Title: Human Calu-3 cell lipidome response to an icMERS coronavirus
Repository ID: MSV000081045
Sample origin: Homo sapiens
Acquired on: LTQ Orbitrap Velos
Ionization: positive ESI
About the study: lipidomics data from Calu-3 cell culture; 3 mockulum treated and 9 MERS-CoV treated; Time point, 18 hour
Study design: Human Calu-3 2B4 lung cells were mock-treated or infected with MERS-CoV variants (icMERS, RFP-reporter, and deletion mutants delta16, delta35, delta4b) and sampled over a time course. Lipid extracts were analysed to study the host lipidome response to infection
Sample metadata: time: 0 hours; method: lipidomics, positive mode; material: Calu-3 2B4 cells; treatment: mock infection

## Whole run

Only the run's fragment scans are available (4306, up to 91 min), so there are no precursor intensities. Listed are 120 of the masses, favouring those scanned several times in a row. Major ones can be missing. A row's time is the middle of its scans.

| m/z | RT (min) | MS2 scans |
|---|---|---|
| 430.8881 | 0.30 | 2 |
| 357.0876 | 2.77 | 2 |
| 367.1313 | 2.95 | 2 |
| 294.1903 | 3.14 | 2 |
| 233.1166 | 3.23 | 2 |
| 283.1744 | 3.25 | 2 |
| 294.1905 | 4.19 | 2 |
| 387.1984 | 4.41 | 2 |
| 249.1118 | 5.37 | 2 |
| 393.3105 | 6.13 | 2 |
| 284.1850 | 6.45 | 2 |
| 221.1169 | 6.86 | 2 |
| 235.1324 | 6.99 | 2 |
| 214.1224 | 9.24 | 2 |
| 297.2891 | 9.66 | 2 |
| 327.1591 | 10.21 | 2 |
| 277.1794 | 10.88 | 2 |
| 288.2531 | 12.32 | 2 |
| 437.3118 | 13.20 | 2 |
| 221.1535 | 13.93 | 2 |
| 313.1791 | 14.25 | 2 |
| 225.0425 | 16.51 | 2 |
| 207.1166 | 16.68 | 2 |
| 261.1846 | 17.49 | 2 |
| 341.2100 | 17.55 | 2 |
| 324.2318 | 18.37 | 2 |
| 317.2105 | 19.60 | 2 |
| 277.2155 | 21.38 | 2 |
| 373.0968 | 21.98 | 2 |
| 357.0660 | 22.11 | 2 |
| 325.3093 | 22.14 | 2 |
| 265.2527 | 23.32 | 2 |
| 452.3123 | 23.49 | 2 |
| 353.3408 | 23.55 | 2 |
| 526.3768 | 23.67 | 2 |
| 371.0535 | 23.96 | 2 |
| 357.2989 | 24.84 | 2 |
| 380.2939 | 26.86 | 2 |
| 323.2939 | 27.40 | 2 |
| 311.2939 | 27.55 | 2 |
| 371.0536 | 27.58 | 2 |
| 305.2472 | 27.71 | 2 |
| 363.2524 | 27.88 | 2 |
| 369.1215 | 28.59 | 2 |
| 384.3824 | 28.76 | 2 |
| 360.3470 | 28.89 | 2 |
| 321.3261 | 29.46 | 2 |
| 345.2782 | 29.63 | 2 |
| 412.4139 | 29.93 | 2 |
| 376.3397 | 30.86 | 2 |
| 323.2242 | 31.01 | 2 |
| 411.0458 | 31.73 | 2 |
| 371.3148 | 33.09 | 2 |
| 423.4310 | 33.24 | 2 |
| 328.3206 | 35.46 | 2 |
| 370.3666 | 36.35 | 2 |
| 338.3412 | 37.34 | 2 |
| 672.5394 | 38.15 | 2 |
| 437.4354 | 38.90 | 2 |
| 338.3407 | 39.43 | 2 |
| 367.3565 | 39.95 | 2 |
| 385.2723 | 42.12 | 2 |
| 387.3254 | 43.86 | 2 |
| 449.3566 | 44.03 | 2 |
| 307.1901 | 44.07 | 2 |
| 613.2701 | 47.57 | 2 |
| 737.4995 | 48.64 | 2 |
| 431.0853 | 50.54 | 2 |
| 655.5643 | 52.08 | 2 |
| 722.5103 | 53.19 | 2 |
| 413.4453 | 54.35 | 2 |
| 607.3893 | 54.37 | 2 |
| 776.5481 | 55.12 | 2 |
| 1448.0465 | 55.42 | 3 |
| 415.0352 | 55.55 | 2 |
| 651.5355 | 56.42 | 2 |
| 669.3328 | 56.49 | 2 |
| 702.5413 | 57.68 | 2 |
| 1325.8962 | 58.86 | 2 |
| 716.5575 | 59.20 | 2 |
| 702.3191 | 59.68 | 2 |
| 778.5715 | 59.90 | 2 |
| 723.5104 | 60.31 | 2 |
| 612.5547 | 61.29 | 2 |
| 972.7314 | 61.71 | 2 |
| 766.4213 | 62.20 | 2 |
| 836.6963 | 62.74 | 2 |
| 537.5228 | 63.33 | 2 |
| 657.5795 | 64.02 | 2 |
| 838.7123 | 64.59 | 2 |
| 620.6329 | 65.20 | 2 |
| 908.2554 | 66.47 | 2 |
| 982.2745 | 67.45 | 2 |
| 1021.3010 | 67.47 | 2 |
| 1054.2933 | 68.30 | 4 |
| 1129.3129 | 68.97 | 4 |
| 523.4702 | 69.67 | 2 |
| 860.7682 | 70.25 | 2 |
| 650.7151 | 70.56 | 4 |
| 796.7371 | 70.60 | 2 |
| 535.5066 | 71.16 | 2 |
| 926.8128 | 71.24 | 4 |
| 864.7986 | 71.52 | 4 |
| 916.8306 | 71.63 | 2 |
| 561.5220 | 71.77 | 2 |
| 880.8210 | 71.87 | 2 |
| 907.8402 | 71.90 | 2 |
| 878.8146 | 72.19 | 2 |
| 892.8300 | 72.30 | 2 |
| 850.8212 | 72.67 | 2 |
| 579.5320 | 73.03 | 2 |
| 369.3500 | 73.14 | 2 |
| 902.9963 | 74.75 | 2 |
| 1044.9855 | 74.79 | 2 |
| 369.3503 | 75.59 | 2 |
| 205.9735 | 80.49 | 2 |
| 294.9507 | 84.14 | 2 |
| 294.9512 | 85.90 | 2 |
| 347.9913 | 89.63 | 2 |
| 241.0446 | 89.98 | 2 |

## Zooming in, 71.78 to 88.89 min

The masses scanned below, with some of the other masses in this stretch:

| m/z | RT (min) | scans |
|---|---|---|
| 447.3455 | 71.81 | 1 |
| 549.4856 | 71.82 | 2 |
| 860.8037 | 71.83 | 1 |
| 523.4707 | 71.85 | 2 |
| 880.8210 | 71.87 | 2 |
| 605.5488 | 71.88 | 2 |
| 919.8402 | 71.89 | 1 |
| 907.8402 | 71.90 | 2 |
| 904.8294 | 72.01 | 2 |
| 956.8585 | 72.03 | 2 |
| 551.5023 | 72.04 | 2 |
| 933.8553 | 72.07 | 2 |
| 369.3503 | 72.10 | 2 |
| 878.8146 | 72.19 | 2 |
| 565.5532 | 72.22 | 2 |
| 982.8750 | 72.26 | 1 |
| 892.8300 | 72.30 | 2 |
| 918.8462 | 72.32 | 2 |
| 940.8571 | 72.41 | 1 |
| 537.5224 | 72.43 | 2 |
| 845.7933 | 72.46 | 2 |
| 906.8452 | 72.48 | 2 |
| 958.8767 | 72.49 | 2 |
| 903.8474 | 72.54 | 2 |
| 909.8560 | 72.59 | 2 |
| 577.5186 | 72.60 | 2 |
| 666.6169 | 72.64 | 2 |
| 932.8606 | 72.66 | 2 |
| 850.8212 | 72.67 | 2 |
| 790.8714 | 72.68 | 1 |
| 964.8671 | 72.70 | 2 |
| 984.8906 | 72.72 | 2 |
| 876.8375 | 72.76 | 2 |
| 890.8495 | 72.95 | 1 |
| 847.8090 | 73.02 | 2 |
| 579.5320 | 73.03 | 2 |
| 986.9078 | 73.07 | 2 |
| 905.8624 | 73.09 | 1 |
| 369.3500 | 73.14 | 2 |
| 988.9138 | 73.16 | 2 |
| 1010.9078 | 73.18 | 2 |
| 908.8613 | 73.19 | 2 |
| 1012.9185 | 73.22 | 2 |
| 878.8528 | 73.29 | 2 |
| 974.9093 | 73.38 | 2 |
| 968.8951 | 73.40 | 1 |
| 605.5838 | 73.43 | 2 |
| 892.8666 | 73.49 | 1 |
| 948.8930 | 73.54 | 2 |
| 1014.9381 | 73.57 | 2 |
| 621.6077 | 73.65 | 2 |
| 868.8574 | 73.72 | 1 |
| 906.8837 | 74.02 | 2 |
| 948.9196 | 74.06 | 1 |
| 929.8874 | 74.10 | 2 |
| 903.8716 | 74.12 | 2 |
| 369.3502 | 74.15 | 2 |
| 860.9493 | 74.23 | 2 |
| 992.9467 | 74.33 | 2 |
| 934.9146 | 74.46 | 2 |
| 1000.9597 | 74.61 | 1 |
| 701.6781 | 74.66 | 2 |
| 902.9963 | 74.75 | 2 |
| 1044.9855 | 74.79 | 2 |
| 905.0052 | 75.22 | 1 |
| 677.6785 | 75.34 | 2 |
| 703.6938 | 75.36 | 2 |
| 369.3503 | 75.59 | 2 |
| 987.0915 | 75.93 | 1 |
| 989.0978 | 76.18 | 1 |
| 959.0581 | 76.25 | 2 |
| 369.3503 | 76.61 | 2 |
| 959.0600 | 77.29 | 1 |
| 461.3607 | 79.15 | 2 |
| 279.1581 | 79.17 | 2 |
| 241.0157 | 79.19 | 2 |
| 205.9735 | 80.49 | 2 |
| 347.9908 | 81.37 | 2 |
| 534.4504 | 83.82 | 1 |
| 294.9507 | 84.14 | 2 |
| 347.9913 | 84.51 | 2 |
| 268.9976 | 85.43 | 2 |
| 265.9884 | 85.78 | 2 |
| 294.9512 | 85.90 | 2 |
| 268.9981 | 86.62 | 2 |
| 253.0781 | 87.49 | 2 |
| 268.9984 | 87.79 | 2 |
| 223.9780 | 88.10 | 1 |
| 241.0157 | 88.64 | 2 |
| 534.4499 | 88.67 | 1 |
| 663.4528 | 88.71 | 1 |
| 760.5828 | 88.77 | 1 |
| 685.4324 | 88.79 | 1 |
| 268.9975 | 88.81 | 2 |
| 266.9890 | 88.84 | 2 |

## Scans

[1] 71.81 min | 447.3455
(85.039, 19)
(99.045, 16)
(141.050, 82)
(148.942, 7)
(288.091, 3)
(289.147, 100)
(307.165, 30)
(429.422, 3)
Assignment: Small ions: 99.045 C5H7O2+, 85.039 C3H5N2O+.

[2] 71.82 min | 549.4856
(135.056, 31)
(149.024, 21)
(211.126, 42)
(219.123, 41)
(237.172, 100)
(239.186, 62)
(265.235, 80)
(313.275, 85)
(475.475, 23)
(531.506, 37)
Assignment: Composition C35H65O4+; not identified further. A better scan would help confirm this.

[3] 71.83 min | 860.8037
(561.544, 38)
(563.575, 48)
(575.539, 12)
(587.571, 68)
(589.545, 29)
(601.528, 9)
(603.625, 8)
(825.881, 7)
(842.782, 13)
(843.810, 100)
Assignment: Best ion formula, uncertain: C55H106NO5+.

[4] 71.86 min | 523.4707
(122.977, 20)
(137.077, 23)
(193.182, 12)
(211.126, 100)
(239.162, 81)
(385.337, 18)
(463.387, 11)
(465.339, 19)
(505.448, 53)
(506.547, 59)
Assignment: Composition C33H63O4+; not identified further. A better scan would help confirm this.

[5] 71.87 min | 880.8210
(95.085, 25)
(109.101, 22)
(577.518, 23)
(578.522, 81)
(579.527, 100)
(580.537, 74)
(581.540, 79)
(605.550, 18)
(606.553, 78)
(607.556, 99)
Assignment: Best ion formula, uncertain: C55H108NO6+. The selected precursor is its M+2 isotope peak.

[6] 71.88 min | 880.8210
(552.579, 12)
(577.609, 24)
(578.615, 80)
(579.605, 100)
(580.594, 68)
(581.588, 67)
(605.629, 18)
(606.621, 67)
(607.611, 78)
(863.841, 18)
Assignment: Best ion formula, uncertain: C55H108NO6+. The selected precursor is its M+2 isotope peak.

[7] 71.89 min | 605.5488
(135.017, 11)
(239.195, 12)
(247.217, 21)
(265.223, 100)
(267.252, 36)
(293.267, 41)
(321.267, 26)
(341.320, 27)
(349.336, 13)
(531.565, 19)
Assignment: Composition C39H73O4+; not identified further. A better scan would help confirm this.

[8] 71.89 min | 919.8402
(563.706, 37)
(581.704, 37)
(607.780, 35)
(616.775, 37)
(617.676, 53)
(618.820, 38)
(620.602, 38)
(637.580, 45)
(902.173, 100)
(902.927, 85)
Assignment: Best ion formula, uncertain: C57H111N2O6+. This ion alone may not settle the call.

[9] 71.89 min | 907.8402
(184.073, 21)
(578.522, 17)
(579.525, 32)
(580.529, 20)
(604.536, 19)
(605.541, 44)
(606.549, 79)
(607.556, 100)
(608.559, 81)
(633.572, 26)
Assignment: No confident match or formula.

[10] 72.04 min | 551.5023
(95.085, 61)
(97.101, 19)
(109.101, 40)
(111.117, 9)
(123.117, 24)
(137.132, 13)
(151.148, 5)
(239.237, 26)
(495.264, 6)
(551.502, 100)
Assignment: Composition C35H67O4+; not identified further. (p = 1.00). Class: Glycerolipids.
Assigned peaks:
  95.085 C7H11+
  97.101 C7H13+
  109.101 C8H13+
  111.117 C8H15+
  123.117 C9H15+
  137.132 C10H17+
  151.148 C11H19+
  239.237 C16H31O+
  551.502 precursor

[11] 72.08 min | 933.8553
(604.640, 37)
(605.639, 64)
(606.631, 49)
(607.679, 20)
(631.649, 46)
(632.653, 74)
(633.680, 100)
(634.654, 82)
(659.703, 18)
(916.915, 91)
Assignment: Best ion formula, uncertain: C58H113N2O6+. A better scan would help confirm this.

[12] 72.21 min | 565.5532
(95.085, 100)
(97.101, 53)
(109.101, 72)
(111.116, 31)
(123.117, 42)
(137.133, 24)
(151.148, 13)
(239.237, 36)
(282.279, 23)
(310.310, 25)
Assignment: Tentative formulas, best first: C37H73O3+ 0.72. If right, neutral C37H72O3, [M+H]+. If C37H73O3+: peaks explained: 239.237 C16H31O+, 151.148 C11H19+, 137.133 C10H17+, 123.117 C9H15+, 111.116 C8H15+, 109.101 C8H13+, 97.101 C7H13+, 95.085 C7H11+.

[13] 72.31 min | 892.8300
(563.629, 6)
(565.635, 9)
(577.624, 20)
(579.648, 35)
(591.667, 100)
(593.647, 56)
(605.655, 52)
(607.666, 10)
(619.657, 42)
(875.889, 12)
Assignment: Best ion formula, uncertain: C56H110NO6+.

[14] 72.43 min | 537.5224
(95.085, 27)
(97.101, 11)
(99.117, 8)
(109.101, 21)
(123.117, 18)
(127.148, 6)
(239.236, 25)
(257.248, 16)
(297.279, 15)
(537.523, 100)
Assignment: Tentative formulas, best first: C35H69O3+ 0.71. If right, neutral C35H68O3, [M+H]+. If C35H69O3+: fragments: 297.279 C19H37O2+, 239.236 C16H31O+, 127.148 C9H19+, 123.117 C9H15+, 109.101 C8H13+, 99.117 C7H15+, 97.101 C7H13+, 95.085 C7H11+.

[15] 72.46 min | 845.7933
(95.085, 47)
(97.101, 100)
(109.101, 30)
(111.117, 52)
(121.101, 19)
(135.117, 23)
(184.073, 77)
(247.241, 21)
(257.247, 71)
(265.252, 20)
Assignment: Small ions: 135.117 C10H15+, 121.101 C9H13+, 111.117 C8H15+, 109.101 C8H13+, 97.101 C7H13+, 95.085 C7H11+.

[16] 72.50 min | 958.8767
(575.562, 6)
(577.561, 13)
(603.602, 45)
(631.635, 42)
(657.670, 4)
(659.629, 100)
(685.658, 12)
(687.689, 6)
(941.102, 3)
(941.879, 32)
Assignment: Composition C61H116NO6+; not identified further. (p = 0.98). Class: Glycerolipids. A better scan would help confirm this.
Assigned peaks:
  631.635 C43H83O2+
  659.629 C44H83O3+
  941.879 C61H115NO5+•

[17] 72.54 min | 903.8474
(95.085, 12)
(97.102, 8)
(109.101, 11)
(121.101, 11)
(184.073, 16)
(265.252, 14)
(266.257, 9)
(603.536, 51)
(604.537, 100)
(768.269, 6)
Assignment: Small ions: 121.101 C9H13+, 109.101 C8H13+, 97.102 C7H13+, 95.085 C7H11+.

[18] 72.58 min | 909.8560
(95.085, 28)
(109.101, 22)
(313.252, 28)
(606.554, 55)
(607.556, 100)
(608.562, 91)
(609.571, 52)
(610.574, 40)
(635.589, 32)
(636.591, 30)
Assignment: Small ions: 109.101 C8H13+, 95.085 C7H11+.

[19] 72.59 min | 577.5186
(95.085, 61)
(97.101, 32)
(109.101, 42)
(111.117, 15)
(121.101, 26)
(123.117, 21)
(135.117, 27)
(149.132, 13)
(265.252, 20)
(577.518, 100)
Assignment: Composition C37H69O4+; not identified further. (p = 1.00). Class: Glycerolipids.
Assigned peaks:
  95.085 C7H11+
  97.101 C7H13+
  109.101 C8H13+
  111.117 C8H15+
  121.101 C9H13+
  123.117 C9H15+
  135.117 C10H15+
  149.132 C11H17+
  265.252 C18H33O+
  577.518 precursor

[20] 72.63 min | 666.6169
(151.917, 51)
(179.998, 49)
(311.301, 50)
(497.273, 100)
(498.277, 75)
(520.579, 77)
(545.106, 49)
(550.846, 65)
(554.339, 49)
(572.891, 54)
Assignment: Composition C45H80NO2+; not identified further. A better scan would help confirm this.

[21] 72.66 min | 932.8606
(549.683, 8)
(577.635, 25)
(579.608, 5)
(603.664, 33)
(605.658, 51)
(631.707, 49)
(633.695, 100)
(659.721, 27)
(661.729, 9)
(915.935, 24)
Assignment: Best ion formula, uncertain: C59H114NO6+.

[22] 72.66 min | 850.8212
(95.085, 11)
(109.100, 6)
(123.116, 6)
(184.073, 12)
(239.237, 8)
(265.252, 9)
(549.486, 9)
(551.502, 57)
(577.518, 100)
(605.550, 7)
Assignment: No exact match. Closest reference: TG O-50:2 ([M+NH4]+ 834.7909), shifted by +16.0313 (+CH4). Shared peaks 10, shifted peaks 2. Likely C54H104O5, observed as [M+NH4]+. Treat the relationship as a lead only.
Assigned peaks:
  95.085 C7H11+
  109.100 C8H13+
  123.116 C9H15+
  239.237 C16H31O+
  265.252 C18H33O+
  551.502 C35H67O4+

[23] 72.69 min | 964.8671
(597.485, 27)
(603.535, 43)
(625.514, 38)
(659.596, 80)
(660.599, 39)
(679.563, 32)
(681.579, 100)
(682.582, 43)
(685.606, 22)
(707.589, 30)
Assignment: Best ion formula, uncertain: C63H114NO5+. A better scan would help confirm this. (p = 0.73).
Assigned peaks:
  597.485 C39H65O4+
  603.535 C39H71O4+
  659.596 C43H79O4+
  679.563 C45H75O4+
  681.579 C45H77O4+

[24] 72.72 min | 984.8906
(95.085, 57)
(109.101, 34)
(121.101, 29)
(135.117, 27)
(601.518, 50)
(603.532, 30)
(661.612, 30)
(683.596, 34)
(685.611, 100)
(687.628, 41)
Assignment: Lipid: TG 60:4 (C63H114O6, [M+NH4]+).
Assigned peaks:
  95.085 C7H11+
  109.101 C8H13+
  121.101 C9H13+
  135.117 C10H15+
  601.518 C39H69O4+
  603.532 C39H71O4+
  661.612 C43H81O4+
  683.596 C45H79O4+
  685.611 C45H81O4+
  687.628 C45H83O4+

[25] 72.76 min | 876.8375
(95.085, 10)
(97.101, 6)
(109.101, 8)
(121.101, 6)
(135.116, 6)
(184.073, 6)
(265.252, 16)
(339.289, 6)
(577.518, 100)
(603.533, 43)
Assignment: Small ions: 135.116 C10H15+, 121.101 C9H13+, 109.101 C8H13+, 97.101 C7H13+, 95.085 C7H11+.

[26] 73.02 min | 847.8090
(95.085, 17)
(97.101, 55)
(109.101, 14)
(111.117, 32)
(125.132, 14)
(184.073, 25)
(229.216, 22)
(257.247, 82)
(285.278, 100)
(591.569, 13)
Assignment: Best ion formula, uncertain: C55H107O5+.
Assigned peaks:
  95.085 C7H11+
  97.101 C7H13+
  109.101 C8H13+
  111.117 C8H15+
  125.132 C9H17+
  229.216 C14H29O2+
  257.247 C16H33O2+
  285.278 C18H37O2+
  591.569 C39H75O3+

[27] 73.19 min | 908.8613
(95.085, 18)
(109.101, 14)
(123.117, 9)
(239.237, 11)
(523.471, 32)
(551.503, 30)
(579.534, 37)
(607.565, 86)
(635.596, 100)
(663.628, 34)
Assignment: Level 3: TG 54:0 | C57H110O6 | [M+NH4]+. Sum composition; the individual chains are not resolved.
Assigned peaks:
  95.085 C7H11+
  109.101 C8H13+
  123.117 C9H15+
  239.237 C16H31O+
  523.471 C33H63O4+
  551.503 C35H67O4+
  579.534 C37H71O4+
  607.565 C39H75O4+
  635.596 C41H79O4+
  663.628 C43H83O4+

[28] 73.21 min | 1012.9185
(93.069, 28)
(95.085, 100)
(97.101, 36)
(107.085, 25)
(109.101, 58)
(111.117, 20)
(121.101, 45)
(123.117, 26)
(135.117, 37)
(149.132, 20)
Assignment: Best ion formula, uncertain: C65H122NO6+.
Assigned peaks:
  93.069 C7H9+
  95.085 C7H11+
  97.101 C7H13+
  107.085 C8H11+
  109.101 C8H13+
  111.117 C8H15+
  121.101 C9H13+
  123.117 C9H15+
  135.117 C10H15+
  149.132 C11H17+

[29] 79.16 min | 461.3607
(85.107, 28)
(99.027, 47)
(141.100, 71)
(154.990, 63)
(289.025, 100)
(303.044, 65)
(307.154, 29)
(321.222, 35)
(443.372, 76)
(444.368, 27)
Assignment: Best ion formula, uncertain: C29H49O4+. A better scan would help confirm this. Much of the strong signal is not assigned to this ion.

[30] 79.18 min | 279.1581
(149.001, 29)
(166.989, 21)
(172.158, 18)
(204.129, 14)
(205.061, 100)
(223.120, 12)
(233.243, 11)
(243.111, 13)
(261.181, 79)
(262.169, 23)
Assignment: Composition C16H23O4+; not identified further. A better scan would help confirm this. Much of the strong signal is not assigned to this ion.

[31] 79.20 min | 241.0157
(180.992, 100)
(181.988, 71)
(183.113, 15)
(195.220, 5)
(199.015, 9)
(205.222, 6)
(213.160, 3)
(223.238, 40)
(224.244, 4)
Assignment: Reads as inorganic or metal-containing ion. A better scan would help confirm this. (p = 0.78)

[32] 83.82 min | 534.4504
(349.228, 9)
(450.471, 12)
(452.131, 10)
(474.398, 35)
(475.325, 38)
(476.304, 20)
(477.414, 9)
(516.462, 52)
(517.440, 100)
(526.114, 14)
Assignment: Best ion formula, uncertain: C33H60NO4+.

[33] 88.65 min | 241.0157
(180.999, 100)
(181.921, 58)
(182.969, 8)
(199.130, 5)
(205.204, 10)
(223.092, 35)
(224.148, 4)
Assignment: Reads as inorganic or metal-containing ion. A better scan would help confirm this. (p = 0.78)

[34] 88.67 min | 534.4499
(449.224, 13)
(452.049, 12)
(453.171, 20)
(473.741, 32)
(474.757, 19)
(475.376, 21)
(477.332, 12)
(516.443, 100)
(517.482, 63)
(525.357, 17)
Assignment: Best ion formula, uncertain: C33H60NO4+.

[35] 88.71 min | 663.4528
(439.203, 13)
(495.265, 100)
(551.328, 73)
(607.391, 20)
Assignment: [M+H]+ of C42H63O4P; best candidate, uncertain: Tris(2,4-di-tert-butylphenyl)phosphate, CC(C)(C)c1ccc(OP(=O)(Oc2ccc(C(C)(C)C)cc2C(C)(C)C)Oc2ccc(C(C)(C)C)cc2C(C)(C)C)c(C(C)(C)C)c1. (p = 0.54).
Structure candidates for C42H63O4P [M+H]+, most likely first:
  0.54 Tris(2,4-di-tert-butylphenyl)phosphate, CC(C)(C)c1ccc(OP(=O)(Oc2ccc(C(C)(C)C)cc2C(C)(C)C)Oc2ccc(C(C)(C)C)cc2C(C)(C)C)c(C(C)(C)C)c1
  0.04 tris(3,5-ditert-butylphenyl) phosphate, CC(C)(C)c1cc(OP(=O)(Oc2cc(C(C)(C)C)cc(C(C)(C)C)c2)Oc2cc(C(C)(C)C)cc(C(C)(C)C)c2)cc(C(C)(C)C)c1
  0.42 something else
Assigned peaks:
  439.203 C26H32O4P+
  495.265 C30H40O4P+ (loss of C12H24)
  551.328 C34H48O4P+ (loss of C8H16)
  607.391 C38H56O4P+ (loss of C4H8)

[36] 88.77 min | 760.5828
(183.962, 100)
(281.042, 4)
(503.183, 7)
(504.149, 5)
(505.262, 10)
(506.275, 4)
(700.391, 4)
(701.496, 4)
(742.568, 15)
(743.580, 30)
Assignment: Best ion formula, uncertain: C42H83NO8P+. A better scan would help confirm this. Much of the strong signal is not assigned to this ion.

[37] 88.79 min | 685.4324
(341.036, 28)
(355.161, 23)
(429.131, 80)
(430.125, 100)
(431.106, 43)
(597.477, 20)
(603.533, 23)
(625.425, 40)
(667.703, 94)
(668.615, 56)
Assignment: Best ion formula, uncertain: C42H63NaO4P+. This ion alone may not settle the call.

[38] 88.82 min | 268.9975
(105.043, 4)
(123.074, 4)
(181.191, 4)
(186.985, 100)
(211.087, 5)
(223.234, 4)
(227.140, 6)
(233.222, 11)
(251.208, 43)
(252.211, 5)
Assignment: Probably not a sample metabolite as such: salt cluster ion, C6H9O6Na4+. A better scan would help confirm this. (p = 0.95)

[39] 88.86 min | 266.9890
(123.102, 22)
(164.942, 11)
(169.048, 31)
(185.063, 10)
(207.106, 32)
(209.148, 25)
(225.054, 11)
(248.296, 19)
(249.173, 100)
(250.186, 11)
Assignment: Reads as inorganic or metal-containing ion. A better scan would help confirm this. (p = 0.78)

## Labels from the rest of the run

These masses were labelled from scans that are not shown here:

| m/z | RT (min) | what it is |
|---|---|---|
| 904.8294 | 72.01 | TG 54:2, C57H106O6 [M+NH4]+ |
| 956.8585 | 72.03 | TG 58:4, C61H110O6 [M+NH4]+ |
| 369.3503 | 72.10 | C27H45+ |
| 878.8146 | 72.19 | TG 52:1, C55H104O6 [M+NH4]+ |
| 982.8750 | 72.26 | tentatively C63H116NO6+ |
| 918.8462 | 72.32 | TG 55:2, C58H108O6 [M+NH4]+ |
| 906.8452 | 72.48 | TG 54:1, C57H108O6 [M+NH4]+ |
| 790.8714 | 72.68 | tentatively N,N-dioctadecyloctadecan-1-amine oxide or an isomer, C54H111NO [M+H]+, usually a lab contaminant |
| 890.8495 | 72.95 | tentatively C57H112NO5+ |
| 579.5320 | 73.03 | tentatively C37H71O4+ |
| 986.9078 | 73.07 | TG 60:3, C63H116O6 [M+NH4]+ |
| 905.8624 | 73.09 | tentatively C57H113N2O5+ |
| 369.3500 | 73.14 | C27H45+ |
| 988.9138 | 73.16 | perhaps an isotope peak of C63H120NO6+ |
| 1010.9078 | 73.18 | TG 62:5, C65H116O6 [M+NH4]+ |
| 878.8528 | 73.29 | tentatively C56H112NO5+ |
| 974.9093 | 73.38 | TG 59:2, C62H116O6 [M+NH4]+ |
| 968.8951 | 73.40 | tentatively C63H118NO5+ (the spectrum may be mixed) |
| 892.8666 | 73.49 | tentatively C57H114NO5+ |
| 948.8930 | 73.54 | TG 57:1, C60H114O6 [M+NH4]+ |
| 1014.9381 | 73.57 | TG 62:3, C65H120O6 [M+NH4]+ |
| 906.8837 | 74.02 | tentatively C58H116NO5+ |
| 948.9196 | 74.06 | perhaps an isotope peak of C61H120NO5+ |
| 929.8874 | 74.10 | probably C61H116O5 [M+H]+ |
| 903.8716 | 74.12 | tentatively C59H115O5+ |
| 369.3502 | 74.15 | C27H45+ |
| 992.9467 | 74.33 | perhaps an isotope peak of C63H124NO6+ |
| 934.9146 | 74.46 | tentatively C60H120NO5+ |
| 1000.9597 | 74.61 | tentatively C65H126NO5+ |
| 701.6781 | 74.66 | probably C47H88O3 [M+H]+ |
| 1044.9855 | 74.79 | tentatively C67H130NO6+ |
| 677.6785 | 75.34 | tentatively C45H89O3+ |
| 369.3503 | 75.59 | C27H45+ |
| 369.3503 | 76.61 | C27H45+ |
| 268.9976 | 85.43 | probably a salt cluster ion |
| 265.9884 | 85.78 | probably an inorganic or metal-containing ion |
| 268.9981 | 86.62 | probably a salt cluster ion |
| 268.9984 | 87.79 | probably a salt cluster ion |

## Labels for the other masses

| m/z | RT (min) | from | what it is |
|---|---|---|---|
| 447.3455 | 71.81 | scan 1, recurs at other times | unassigned (perhaps background, or a peak's tail) |
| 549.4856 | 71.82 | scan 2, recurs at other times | probably C35H65O4+ (perhaps background, or a peak's tail) |
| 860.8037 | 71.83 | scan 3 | tentatively C55H106NO5+ |
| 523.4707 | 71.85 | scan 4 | probably C33H63O4+ |
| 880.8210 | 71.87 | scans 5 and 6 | perhaps an isotope peak of C55H108NO6+ |
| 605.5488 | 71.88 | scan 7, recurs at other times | probably C39H73O4+ (perhaps background, or a peak's tail) |
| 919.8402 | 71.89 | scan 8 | tentatively C57H111N2O6+ |
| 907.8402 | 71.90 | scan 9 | unassigned |
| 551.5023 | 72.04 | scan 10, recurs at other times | C35H67O4+ (perhaps background, or a peak's tail) |
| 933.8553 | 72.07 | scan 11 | tentatively C58H113N2O6+ |
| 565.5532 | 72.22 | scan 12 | unassigned |
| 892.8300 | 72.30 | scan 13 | tentatively C56H110NO6+ |
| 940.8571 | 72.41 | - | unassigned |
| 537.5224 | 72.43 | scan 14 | unassigned |
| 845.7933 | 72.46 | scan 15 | unassigned |
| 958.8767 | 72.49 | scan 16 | probably C61H116NO6+ |
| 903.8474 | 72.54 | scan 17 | unassigned |
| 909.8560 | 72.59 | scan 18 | unassigned |
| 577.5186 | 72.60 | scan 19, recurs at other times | C37H69O4+ (perhaps background, or a peak's tail) |
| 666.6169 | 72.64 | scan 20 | probably C45H80NO2+ |
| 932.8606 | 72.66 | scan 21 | tentatively C59H114NO6+ |
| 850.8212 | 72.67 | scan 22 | probably C54H104O5 [M+NH4]+ |
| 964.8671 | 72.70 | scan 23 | tentatively C63H114NO5+ |
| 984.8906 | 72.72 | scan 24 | TG 60:4, C63H114O6 [M+NH4]+ |
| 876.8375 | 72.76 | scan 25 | unassigned |
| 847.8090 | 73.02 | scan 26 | tentatively C55H107O5+ |
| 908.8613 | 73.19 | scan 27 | TG 54:0, C57H110O6 [M+NH4]+ |
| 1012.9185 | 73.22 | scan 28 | tentatively C65H122NO6+ |
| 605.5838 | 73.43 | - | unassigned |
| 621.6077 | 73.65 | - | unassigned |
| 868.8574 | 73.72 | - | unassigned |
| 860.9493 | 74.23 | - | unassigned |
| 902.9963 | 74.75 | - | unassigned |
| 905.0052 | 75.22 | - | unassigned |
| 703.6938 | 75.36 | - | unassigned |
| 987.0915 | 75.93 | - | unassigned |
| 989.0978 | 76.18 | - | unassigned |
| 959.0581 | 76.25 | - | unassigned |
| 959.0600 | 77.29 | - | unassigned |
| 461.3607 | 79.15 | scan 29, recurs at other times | tentatively C29H49O4+ (the spectrum may be mixed) (perhaps background, or a peak's tail) |
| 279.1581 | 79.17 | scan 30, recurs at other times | probably C16H23O4+ (the spectrum may be mixed) (perhaps background, or a peak's tail) |
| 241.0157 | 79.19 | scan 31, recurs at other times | probably an inorganic or metal-containing ion (perhaps background, or a peak's tail) |
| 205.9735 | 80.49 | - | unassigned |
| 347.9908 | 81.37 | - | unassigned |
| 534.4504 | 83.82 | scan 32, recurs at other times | tentatively C33H60NO4+ (perhaps background, or a peak's tail) |
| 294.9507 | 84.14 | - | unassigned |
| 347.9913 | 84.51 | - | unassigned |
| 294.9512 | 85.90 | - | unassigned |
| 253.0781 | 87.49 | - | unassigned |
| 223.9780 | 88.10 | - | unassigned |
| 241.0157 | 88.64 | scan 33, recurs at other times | probably an inorganic or metal-containing ion (perhaps background, or a peak's tail) |
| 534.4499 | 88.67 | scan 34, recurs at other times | tentatively C33H60NO4+ (perhaps background, or a peak's tail) |
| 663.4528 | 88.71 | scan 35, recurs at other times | tentatively Tris(2,4-di-tert-butylphenyl)phosphate, C42H63O4P [M+H]+, usually a lab contaminant (perhaps background, or a peak's tail) |
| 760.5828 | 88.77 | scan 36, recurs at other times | tentatively C42H83NO8P+ (the spectrum may be mixed) (perhaps background, or a peak's tail) |
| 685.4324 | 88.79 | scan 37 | tentatively C42H63NaO4P+ |
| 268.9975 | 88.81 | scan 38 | probably a salt cluster ion |
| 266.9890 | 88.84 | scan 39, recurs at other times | probably an inorganic or metal-containing ion (perhaps background, or a peak's tail) |